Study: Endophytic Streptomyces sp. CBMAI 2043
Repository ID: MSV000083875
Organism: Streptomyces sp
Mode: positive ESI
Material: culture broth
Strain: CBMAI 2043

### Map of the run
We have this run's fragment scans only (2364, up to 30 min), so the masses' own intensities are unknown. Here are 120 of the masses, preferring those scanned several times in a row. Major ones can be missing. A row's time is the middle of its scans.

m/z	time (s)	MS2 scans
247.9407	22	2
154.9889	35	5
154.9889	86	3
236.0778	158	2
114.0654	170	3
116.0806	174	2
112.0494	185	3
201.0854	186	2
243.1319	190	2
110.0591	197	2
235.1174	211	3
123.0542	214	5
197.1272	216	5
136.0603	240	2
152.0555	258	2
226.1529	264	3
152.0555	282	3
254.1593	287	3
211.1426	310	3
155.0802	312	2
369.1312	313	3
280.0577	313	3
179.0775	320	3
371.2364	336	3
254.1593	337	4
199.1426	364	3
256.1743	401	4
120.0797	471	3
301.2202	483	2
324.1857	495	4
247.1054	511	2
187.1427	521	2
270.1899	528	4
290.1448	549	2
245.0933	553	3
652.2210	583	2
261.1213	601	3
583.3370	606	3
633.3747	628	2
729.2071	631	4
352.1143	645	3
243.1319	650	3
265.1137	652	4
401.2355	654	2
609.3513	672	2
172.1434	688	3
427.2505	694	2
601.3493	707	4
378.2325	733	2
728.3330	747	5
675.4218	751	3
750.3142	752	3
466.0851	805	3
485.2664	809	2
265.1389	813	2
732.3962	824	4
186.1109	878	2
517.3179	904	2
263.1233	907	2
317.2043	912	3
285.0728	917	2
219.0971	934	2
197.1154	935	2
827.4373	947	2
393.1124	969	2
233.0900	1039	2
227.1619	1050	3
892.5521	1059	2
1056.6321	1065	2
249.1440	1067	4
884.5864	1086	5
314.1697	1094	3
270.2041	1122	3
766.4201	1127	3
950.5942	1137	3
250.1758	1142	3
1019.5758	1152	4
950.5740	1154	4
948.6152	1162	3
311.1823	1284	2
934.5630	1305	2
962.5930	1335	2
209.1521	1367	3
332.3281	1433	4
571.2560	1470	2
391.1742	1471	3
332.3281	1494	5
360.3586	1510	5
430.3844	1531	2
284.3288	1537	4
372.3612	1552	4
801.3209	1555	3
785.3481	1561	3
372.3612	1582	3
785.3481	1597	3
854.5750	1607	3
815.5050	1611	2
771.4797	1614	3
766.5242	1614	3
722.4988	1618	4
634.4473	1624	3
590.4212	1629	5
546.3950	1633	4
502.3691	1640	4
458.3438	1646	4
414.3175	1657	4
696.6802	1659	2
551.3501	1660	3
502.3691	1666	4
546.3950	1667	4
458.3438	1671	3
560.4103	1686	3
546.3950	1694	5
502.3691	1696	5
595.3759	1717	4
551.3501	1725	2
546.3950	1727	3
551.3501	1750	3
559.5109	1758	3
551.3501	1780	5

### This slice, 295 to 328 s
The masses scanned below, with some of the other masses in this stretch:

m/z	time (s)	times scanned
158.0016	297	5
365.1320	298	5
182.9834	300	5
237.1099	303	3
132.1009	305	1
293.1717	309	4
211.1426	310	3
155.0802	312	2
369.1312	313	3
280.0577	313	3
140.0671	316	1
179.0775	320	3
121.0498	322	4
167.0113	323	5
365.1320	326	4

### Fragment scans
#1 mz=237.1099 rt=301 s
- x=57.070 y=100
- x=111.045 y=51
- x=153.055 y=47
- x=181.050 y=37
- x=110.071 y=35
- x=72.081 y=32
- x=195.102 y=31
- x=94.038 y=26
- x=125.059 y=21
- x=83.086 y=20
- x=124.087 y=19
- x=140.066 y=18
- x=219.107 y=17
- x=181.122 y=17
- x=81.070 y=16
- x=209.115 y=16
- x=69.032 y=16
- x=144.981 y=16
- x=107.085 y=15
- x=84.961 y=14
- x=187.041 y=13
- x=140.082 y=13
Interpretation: Ion formula C13H17O4+; adduct and structure open.
Chance of each structure for C13H16O4 [M+H]+:
COc1cc2c(cc1OC)C(=O)CC(C)(C)O2 10%
not listed 90%
Fragment ions:
195.102: C11H15O3+
181.050: C9H9O4+
153.055: C8H9O3+
111.045: C6H7O2+
107.085: C8H11+
83.086: C6H11+
81.070: C6H9+
57.070: C4H9+

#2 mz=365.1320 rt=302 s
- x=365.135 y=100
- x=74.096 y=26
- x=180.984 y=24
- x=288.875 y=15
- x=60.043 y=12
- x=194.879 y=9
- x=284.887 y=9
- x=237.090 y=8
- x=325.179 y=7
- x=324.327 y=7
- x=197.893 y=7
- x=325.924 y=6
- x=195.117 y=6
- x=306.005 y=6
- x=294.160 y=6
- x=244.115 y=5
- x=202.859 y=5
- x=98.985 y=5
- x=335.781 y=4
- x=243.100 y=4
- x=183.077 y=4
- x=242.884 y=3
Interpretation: Ion formula probably C18H25N2O2S2+. A better scan would help confirm this.

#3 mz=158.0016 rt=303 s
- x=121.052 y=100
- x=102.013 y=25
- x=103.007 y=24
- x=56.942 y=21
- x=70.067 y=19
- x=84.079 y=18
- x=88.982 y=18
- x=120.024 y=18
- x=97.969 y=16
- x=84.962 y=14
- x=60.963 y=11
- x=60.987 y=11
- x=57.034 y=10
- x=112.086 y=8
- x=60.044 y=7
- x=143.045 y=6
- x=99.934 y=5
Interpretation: Low-mass fragments fit 57.034 C3H5O+. No confident formula. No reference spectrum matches.

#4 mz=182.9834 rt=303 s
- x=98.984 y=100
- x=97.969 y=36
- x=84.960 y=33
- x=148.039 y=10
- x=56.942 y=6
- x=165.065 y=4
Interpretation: Likely inorganic or metal-containing ion.

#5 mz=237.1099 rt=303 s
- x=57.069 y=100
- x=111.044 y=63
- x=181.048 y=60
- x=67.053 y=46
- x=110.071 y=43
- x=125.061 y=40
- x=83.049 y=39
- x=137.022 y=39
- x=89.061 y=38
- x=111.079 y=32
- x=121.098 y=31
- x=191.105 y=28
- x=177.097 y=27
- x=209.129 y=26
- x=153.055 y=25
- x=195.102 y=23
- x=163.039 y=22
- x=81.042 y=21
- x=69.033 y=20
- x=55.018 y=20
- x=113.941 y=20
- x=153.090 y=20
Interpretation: Ion formula C13H17O4+; adduct and structure open.

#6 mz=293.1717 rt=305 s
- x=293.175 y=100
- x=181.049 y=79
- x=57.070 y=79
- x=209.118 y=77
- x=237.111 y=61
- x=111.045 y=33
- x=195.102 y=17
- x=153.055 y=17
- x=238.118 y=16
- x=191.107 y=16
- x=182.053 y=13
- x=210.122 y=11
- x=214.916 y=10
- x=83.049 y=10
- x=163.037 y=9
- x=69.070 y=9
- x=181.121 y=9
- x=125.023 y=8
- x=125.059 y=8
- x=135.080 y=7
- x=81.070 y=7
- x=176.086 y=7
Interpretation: C17H25O4+ fits the precursor's mass; [M+H]+ of C17H24O4. Structure not assigned.
Fragment ions:
293.175: precursor
237.111: C13H17O4+
209.118: C12H17O3+
195.102: C11H15O3+
191.107: C12H15O2+
181.049: C9H9O4+
153.055: C8H9O3+
135.080: C9H11O+
125.059: C7H9O2+
125.023: C6H5O3+
111.045: C6H7O2+
83.049: C5H7O+
81.070: C6H9+
69.070: C5H9+
57.070: C4H9+

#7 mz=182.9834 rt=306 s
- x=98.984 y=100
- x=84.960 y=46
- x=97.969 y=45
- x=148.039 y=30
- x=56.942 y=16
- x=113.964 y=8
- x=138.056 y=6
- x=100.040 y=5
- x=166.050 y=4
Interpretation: Likely inorganic or metal-containing ion.

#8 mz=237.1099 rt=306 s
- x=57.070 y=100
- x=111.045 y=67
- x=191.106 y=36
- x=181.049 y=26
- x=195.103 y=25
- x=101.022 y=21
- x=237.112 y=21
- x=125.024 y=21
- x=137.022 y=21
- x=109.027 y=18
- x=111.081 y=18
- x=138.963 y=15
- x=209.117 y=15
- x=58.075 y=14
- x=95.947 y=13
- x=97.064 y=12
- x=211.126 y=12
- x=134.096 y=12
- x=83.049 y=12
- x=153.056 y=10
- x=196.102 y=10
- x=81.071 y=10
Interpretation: Ion formula C13H17O4+; adduct and structure open.
Chance of each structure for C13H16O4 [M+H]+:
COc1cc2c(cc1OC)C(=O)CC(C)(C)O2 15%
not listed 85%
Fragment ions:
237.112: precursor
209.117: C12H17O3+
195.103: C11H15O3+
181.049: C9H9O4+
153.056: C8H9O3+
125.024: C6H5O3+
111.081: C7H11O+
111.045: C6H7O2+
97.064: C6H9O+
83.049: C5H7O+
57.070: C4H9+

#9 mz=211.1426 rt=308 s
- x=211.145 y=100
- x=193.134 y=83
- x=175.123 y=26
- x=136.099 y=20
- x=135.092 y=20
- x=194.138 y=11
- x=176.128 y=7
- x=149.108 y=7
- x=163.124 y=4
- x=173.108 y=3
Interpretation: Likely formula C11H18N2O2 ([M+H]+, ion C11H19N2O2+).
Fragment ions:
211.145: precursor
193.134: C11H17N2O+
175.123: C11H15N2+
163.124: C10H15N2+
149.108: C9H13N2+
136.099: C8H12N2+•
135.092: C8H11N2+

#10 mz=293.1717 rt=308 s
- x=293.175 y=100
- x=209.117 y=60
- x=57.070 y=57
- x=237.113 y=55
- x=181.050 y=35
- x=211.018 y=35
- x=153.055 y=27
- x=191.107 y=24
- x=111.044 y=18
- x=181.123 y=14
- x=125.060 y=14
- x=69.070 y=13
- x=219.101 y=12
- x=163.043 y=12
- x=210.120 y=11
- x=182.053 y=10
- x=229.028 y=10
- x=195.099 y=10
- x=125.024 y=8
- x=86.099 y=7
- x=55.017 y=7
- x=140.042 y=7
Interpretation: Low-mass fragments fit 111.044 C6H7O2+, 69.070 C5H9+, 57.070 C4H9+. No confident formula. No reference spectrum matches.

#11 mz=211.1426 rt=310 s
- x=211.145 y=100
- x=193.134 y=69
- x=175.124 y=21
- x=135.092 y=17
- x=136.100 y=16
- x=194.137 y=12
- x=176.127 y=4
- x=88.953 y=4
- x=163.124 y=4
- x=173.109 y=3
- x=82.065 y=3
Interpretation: Likely formula C11H18N2O2 ([M+H]+, ion C11H19N2O2+).
Fragment ions:
211.145: precursor
193.134: C11H17N2O+
175.124: C11H15N2+
136.100: C8H12N2+•
135.092: C8H11N2+
82.065: C5H8N+

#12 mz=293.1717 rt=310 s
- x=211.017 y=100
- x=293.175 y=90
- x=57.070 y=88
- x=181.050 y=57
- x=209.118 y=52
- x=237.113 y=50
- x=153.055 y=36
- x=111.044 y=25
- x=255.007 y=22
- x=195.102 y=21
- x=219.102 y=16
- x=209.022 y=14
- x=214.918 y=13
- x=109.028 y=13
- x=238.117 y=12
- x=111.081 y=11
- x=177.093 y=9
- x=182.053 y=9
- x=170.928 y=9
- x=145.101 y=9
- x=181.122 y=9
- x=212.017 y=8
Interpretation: Precursor loses C4H8 to 237.113. Low-mass fragments fit 111.081 C7H11O+, 57.070 C4H9+. No confident formula. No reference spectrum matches.

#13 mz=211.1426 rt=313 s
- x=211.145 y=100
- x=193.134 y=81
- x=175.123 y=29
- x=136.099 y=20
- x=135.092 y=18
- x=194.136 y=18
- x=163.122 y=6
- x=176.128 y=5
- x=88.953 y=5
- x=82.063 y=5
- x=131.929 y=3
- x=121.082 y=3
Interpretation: Likely formula C11H18N2O2 ([M+H]+, ion C11H19N2O2+).
Fragment ions:
211.145: precursor
193.134: C11H17N2O+
175.123: C11H15N2+
136.099: C8H12N2+•
135.092: C8H11N2+

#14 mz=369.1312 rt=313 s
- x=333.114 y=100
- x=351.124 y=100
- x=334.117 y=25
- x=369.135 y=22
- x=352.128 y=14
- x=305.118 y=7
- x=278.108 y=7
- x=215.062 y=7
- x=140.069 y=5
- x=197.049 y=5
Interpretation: Precursor loses H2O to 351.124, 2 H2O to 333.114. Tentative formulas, best first: C19H18FN4O3+, score 0.44. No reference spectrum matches.

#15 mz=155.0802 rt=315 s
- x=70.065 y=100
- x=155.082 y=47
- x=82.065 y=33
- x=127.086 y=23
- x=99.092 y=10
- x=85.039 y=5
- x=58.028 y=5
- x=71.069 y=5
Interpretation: [M+H]+ of C7H10N2O2; probably Cyclo-prolylglycine, O=C1NCC(=O)N2CCCC12 or a near isomer. Class: Carboxylic acids and derivatives.
Fragment ions:
155.082: precursor
127.086: C6H11N2O+
99.092: C5H11N2+
85.039: C3H5N2O+
82.065: C5H8N+
70.065: C4H8N+
58.028: C2H4NO+

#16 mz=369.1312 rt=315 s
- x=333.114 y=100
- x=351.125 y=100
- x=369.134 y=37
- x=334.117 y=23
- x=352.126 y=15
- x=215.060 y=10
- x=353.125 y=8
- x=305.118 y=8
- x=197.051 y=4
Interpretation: Precursor loses H2O to 351.125, 2 H2O to 333.114. No confident formula. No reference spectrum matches.

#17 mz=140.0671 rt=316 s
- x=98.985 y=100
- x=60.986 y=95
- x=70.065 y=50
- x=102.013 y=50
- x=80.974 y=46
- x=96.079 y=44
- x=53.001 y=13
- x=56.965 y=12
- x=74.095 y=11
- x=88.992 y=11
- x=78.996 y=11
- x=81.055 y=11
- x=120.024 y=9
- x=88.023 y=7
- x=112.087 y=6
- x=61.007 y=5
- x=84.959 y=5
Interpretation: Ion formula probably C5H11NNaO2+. The call may need more than this one scan. Much of the strong signal is not assigned to this ion.

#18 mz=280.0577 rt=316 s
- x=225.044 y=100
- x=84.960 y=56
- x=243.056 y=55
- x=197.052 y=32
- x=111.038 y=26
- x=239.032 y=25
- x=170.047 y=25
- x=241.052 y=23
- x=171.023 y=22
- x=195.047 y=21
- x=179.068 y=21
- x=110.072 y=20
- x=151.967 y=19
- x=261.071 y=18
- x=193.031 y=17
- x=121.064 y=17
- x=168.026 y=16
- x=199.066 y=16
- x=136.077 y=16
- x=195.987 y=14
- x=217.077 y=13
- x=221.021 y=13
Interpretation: Low-mass fragments fit 136.077 C8H10NO+. Commonly read as 136.077 (tyrosine immonium), though other structures fit. No confident formula. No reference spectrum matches.

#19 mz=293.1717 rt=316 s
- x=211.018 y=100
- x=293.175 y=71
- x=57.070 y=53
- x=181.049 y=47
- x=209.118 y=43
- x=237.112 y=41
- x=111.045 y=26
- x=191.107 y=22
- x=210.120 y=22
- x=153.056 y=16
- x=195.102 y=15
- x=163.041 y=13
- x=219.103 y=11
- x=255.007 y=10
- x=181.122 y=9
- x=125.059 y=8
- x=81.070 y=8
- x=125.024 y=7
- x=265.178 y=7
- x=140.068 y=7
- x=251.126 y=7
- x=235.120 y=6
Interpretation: Precursor loses C4H8 to 237.112. Low-mass fragments fit 111.045 C6H7O2+, 81.070 C6H9+, 57.070 C4H9+. No confident formula. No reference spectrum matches.

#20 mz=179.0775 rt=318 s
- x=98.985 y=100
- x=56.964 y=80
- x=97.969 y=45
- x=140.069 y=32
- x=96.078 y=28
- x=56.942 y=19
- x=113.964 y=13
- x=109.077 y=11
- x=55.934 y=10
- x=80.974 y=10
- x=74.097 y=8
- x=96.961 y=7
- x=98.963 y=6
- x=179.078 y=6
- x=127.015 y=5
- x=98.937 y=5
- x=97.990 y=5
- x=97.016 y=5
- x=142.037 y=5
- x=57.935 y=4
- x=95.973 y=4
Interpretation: No confident formula. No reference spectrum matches.

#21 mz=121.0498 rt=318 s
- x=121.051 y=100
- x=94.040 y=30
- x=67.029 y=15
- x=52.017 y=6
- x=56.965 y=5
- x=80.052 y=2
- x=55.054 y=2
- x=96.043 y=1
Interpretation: Tentatively Purine, c1ncc2nc[nH]c2n1 (C5H4N4, [M+H]+).
Chance of each structure for C5H4N4 [M+H]+:
Purine, c1ncc2nc[nH]c2n1 70%
2,4,7,8-tetrazabicyclo[4.2.1]nona-1(8),2,4,6(9)-tetraene, C1=NC=Nc2cc1[nH]n2 3%
not listed 27%
Fragment ions:
121.051: precursor
94.040: C4H4N3+
67.029: C3H3N2+

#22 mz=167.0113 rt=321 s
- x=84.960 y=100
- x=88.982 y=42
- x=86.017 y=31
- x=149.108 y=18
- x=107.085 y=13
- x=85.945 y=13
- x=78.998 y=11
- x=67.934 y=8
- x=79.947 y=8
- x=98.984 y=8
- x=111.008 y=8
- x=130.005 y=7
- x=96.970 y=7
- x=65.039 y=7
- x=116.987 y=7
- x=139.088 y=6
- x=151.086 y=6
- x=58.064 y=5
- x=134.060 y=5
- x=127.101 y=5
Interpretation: Likely inorganic or metal-containing ion.

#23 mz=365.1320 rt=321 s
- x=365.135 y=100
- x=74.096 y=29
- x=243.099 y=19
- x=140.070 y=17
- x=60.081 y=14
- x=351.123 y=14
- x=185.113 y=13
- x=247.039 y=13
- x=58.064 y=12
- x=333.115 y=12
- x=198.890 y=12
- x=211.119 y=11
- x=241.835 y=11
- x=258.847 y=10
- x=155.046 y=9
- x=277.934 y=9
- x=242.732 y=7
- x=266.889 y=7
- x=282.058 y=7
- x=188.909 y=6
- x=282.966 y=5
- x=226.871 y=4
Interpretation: Low-mass fragments fit 74.096 C4H12N+, 60.081 C3H10N+. No confident formula. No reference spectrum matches.

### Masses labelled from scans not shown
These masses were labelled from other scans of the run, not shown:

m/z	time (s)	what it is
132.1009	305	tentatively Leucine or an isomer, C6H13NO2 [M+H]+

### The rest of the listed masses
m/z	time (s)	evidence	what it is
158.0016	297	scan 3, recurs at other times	unknown (perhaps background, or a peak's tail)
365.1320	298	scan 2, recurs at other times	tentatively C18H25N2O2S2+ (perhaps background, or a peak's tail)
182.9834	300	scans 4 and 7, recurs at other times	probably an inorganic or metal-containing ion (perhaps background, or a peak's tail)
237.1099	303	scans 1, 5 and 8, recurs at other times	C13H17O4+ (perhaps background, or a peak's tail)
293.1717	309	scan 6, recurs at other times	probably C17H24O4 [M+H]+ (perhaps background, or a peak's tail)
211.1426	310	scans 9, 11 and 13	probably C11H18N2O2 [M+H]+
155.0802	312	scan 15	likely Cyclo-prolylglycine or an isomer, C7H10N2O2 [M+H]+
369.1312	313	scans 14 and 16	unknown
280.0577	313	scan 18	unknown
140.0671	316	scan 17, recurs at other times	tentatively C5H11NNaO2+ (the spectrum may be mixed) (perhaps background, or a peak's tail)
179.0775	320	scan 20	unknown
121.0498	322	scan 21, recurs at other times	tentatively Purine, C5H4N4 [M+H]+ (perhaps background, or a peak's tail)
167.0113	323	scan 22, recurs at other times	probably an inorganic or metal-containing ion (perhaps background, or a peak's tail)
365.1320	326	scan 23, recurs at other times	unknown (perhaps background, or a peak's tail)